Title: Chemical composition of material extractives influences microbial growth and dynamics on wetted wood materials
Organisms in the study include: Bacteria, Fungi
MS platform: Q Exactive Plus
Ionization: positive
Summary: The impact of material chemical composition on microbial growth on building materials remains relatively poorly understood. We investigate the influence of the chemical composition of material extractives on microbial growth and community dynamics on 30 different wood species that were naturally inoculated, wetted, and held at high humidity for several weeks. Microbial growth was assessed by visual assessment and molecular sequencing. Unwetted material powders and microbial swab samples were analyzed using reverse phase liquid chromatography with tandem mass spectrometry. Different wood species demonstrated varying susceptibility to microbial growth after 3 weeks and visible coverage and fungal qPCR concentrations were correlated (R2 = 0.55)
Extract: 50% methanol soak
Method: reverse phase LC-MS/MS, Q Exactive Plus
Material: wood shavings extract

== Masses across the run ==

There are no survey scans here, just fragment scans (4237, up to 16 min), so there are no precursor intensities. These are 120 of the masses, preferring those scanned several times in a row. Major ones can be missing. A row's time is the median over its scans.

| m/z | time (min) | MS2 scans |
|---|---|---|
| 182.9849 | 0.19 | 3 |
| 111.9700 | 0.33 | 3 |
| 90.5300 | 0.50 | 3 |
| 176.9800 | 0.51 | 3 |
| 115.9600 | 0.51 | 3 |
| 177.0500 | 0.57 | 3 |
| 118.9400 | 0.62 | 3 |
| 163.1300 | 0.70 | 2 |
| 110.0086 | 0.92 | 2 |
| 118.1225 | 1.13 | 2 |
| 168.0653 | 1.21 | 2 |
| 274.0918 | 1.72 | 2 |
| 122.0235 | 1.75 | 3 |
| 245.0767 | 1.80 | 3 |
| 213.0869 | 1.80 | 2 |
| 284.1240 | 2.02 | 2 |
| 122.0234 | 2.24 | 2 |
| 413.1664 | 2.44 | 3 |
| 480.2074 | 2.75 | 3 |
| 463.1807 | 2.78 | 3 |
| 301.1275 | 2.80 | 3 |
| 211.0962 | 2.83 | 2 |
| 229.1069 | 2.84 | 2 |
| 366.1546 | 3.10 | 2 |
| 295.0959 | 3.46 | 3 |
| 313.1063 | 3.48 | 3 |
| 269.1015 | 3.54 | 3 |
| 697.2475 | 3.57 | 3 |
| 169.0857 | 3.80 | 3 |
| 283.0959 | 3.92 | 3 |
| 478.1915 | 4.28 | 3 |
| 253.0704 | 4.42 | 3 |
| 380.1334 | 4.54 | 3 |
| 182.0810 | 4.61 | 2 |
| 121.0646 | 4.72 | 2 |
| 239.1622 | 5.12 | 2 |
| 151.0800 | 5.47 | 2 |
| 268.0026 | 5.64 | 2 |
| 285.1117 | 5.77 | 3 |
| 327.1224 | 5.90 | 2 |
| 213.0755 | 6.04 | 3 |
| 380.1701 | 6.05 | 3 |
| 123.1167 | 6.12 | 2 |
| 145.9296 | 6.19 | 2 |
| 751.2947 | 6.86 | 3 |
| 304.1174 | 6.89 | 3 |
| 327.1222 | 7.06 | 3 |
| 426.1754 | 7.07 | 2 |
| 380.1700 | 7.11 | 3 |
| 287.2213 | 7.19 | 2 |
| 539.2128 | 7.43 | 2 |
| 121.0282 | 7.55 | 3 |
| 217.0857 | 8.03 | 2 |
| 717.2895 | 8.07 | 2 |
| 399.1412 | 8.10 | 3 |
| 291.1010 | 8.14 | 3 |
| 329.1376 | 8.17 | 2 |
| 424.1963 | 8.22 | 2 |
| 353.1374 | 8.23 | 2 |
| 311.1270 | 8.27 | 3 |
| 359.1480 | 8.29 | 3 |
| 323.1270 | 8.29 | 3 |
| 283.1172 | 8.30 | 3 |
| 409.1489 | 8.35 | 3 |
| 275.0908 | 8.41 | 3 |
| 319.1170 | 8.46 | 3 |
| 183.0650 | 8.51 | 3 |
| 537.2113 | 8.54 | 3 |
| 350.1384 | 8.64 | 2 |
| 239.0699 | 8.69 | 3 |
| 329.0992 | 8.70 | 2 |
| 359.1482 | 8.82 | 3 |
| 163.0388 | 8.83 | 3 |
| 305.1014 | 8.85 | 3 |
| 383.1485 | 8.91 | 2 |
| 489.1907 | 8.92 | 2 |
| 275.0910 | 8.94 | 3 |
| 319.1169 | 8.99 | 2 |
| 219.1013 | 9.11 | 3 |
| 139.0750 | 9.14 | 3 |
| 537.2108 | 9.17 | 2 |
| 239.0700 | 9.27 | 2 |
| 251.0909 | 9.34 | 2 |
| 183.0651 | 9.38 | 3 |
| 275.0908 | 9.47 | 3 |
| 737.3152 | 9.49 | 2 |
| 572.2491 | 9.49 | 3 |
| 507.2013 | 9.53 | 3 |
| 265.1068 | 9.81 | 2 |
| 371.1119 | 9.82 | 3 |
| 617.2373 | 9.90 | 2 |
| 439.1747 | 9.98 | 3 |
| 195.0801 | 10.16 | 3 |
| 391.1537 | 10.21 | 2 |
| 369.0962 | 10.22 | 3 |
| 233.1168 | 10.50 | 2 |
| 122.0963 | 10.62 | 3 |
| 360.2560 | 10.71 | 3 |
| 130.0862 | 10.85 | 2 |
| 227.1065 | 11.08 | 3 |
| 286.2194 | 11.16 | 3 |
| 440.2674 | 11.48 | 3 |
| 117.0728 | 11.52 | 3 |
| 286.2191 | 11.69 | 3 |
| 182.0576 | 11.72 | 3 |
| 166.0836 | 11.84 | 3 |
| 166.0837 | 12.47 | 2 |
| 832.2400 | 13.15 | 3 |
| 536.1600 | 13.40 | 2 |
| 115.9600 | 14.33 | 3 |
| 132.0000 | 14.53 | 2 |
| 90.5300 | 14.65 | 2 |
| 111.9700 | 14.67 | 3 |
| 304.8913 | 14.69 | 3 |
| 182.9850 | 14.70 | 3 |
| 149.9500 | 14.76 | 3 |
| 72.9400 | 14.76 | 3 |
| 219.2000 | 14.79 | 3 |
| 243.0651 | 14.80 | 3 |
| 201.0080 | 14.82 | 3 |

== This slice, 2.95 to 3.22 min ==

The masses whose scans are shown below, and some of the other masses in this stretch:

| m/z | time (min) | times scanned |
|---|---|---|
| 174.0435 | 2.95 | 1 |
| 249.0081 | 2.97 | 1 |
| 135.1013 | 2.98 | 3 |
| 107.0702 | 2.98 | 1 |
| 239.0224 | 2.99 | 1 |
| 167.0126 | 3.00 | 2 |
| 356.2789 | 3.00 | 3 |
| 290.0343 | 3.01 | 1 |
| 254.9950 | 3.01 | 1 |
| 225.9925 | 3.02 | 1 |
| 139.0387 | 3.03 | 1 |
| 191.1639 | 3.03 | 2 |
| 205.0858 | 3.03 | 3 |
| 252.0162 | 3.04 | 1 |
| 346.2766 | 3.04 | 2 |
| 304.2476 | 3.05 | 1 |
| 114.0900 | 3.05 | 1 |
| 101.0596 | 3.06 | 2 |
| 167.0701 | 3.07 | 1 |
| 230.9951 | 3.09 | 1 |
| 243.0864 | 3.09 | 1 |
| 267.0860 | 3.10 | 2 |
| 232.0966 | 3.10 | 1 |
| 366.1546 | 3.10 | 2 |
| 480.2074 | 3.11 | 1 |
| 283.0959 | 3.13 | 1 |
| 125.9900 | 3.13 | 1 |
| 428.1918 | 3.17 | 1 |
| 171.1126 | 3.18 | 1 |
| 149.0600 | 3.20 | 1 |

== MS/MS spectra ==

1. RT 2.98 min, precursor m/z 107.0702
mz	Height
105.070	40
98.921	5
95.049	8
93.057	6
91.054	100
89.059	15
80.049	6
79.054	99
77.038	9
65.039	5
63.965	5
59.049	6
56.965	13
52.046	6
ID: Ion formula C4H11O3+; adduct and structure open. This scan alone may not settle the call. Much of the strong signal is not assigned to this ion.

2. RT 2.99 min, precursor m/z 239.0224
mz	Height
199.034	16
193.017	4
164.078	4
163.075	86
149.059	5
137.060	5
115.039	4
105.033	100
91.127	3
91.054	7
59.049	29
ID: By mass alone: 91.054 C7H7+, 59.049 C3H7O+.

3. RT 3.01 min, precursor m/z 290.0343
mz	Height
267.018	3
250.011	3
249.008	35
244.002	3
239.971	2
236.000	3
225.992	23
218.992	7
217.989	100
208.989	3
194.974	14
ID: Formula candidates: C10H12NO7S+, score 0.40.

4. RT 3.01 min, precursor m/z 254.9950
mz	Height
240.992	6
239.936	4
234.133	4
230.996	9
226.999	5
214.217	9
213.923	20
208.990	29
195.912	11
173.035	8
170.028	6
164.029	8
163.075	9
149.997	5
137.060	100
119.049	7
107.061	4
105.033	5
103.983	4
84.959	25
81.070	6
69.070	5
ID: Losses from the precursor: CH2O2 to 208.990. Formula candidates: C12H9Cl2O2+, score 0.10.

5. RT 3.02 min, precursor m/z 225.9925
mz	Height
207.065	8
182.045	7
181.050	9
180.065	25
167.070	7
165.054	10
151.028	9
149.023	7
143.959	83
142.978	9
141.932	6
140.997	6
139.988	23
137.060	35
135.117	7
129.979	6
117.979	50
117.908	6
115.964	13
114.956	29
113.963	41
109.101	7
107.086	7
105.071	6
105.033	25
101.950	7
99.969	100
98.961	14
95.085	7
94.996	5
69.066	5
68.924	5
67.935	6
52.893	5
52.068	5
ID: Not annotated.

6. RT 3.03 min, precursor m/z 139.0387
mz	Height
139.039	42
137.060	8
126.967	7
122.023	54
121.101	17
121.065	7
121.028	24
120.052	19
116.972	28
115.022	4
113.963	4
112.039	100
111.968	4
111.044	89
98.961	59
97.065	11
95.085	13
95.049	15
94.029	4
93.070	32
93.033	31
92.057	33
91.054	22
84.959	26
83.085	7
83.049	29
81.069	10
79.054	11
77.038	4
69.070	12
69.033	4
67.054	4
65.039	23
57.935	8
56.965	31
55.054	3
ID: C7H7O3+; most likely C7H6O3 as [M+H]+. No structure assigned. Much of the strong signal is not assigned to this ion.

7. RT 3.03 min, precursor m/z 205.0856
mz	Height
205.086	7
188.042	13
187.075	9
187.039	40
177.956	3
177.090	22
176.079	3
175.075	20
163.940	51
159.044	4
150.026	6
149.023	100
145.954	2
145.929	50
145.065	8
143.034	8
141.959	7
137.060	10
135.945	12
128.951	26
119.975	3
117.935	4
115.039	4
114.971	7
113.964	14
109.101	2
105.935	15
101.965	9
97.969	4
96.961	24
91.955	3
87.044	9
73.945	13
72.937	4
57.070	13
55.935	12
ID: Ion formula probably C12H13O3+. Much of the strong signal is not assigned to this ion.

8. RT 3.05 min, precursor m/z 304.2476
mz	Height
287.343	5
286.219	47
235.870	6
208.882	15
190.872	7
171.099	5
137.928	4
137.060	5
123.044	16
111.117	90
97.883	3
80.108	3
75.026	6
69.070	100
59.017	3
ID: Likely 2,2,4-Trimethyl-1,3-pentadienol diisobutyrate, CC(C)C(=O)OCC(C)(C)C(OC(=O)C(C)C)C(C)C (C16H30O4, [M+NH4]+).
Annotated peaks:
- 69.070 = C5H9+
- 111.117 = C8H15+
- 123.044 = C7H7O2+
- 137.060 = C8H9O2+
Ranked candidates for C16H30O4 [M+NH4]+:
- 84% 2,2,4-Trimethyl-1,3-pentadienol diisobutyrate, CC(C)C(=O)OCC(C)(C)C(OC(=O)C(C)C)C(C)C
- 16% something else

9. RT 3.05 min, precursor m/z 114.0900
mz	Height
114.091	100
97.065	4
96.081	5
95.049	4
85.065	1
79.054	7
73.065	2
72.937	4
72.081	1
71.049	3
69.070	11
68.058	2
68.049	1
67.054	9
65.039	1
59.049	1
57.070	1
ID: C6H12NO+; most likely C6H11NO as [M+H]+. No structure assigned.
Annotated peaks:
- 57.070 = C4H9+
- 59.049 = C3H7O+
- 65.039 = C5H5+
- 67.054 = C5H7+
- 68.049 = C4H6N+
- 69.070 = C5H9+
- 71.049 = C4H7O+
- 72.081 = C4H10N+
- 73.065 = C4H9O+
- 79.054 = C6H7+
- 85.065 = C5H9O+
- 96.081 = C6H10N+
- 97.065 = C6H9O+
- 114.091 = C6H12NO+ (precursor)

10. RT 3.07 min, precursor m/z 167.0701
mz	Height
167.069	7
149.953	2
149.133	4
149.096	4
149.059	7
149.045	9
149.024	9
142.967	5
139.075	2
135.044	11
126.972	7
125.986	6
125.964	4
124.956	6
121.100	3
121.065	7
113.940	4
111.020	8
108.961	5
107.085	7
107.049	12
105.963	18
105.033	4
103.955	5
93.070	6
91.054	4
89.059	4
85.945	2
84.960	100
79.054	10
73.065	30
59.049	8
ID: C9H11O3+; most likely C9H10O3 as [M+H]+. No structure assigned. Much of the strong signal is not assigned to this ion.

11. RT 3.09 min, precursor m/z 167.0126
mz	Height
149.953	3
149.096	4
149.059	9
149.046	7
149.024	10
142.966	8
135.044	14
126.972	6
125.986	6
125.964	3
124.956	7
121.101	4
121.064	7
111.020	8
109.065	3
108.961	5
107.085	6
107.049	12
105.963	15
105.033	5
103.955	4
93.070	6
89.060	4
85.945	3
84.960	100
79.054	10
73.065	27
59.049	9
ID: By mass alone: 59.049 C3H7O+.

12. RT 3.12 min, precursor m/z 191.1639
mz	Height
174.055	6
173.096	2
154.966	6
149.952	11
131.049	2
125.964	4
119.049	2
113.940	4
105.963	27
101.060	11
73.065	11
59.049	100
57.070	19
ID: C10H23O3+; most likely C10H22O3 as [M+H]+. No structure assigned.
Annotated peaks:
- 57.070 = C4H9+
- 59.049 = C3H7O+
- 73.065 = C4H9O+
- 101.060 = C5H9O2+
Ranked candidates for C10H22O3 [M+H]+:
- 18% 1-(1-butoxypropan-2-yloxy)propan-2-ol, CCCCOCC(C)OCC(C)O
- 5% 2-(2-butoxypropoxy)propan-1-ol, CCCCOC(C)COC(C)CO
- 77% something else

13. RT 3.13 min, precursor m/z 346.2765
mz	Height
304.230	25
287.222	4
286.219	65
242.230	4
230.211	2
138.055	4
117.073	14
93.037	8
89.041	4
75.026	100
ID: Losses from the precursor: C3H6 to 304.230. Formula candidates: C19H40NO2S+, score 0.15.

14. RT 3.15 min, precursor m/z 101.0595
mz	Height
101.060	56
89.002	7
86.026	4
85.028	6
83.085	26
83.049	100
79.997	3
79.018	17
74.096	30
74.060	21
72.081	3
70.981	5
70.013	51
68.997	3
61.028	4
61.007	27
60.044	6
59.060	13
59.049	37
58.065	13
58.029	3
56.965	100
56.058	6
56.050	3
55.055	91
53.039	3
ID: C5H9O2+; most likely C5H8O2 as [M+H]+. No structure assigned.

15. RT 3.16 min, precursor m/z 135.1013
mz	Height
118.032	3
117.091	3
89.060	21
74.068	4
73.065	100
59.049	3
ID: Likely 2-(2-Ethoxyethoxy)ethanol, CCOCCOCCO (C6H14O3, [M+H]+). Class: Organooxygen compounds.
Annotated peaks:
- 73.065 = C4H9O+
- 89.060 = C4H9O2+
Ranked candidates for C6H14O3 [M+H]+:
- 80% 2-(2-Ethoxyethoxy)ethanol, CCOCCOCCO
- 20% something else

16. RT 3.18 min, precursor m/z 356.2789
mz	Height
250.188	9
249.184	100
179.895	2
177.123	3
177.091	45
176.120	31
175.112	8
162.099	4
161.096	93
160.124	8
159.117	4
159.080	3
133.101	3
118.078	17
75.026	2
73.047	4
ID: Ion formula probably C20H38NO4+.
Annotated peaks:
- 161.096 = C11H13O+
- 175.112 = C12H15O+
- 177.091 = C11H13O2+

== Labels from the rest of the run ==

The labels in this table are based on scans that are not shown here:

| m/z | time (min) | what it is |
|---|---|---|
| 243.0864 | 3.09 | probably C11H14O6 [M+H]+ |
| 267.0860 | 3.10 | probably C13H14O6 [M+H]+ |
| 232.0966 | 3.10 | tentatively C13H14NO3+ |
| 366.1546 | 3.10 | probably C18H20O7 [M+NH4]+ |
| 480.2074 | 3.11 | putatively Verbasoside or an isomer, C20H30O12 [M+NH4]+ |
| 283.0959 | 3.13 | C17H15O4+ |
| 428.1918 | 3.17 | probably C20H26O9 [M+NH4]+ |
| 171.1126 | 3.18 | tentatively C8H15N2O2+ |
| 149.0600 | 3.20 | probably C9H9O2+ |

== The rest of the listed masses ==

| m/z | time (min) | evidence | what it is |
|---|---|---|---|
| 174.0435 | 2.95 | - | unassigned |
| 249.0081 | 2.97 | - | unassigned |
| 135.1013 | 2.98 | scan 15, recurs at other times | likely 2-(2-Ethoxyethoxy)ethanol, C6H14O3 [M+H]+, usually a lab contaminant (perhaps background, or a peak's tail) |
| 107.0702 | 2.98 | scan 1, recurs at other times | probably C4H11O3+ (the spectrum may be mixed) (perhaps background, or a peak's tail) |
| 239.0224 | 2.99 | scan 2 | unassigned |
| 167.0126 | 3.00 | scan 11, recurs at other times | unassigned (perhaps background, or a peak's tail) |
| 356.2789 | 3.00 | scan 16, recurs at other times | tentatively C20H38NO4+ (perhaps background, or a peak's tail) |
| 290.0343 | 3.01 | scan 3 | unassigned |
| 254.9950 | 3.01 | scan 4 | unassigned |
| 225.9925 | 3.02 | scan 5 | unassigned |
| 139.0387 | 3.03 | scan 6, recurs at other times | probably C7H6O3 [M+H]+ (the spectrum may be mixed) (perhaps background, or a peak's tail) |
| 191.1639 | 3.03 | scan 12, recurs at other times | probably C10H22O3 [M+H]+ (perhaps background, or a peak's tail) |
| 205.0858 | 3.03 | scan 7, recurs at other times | tentatively C12H13O3+ (the spectrum may be mixed) (perhaps background, or a peak's tail) |
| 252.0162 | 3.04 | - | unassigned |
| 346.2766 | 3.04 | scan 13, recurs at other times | unassigned (perhaps background, or a peak's tail) |
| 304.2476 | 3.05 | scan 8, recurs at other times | likely 2,2,4-Trimethyl-1,3-pentadienol diisobutyrate, C16H30O4 [M+NH4]+, usually a lab contaminant (perhaps background, or a peak's tail) |
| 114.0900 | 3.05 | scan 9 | probably C6H11NO [M+H]+ |
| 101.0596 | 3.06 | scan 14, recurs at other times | probably C5H8O2 [M+H]+ (perhaps background, or a peak's tail) |
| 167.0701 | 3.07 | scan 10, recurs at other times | probably C9H10O3 [M+H]+ (the spectrum may be mixed) (perhaps background, or a peak's tail) |
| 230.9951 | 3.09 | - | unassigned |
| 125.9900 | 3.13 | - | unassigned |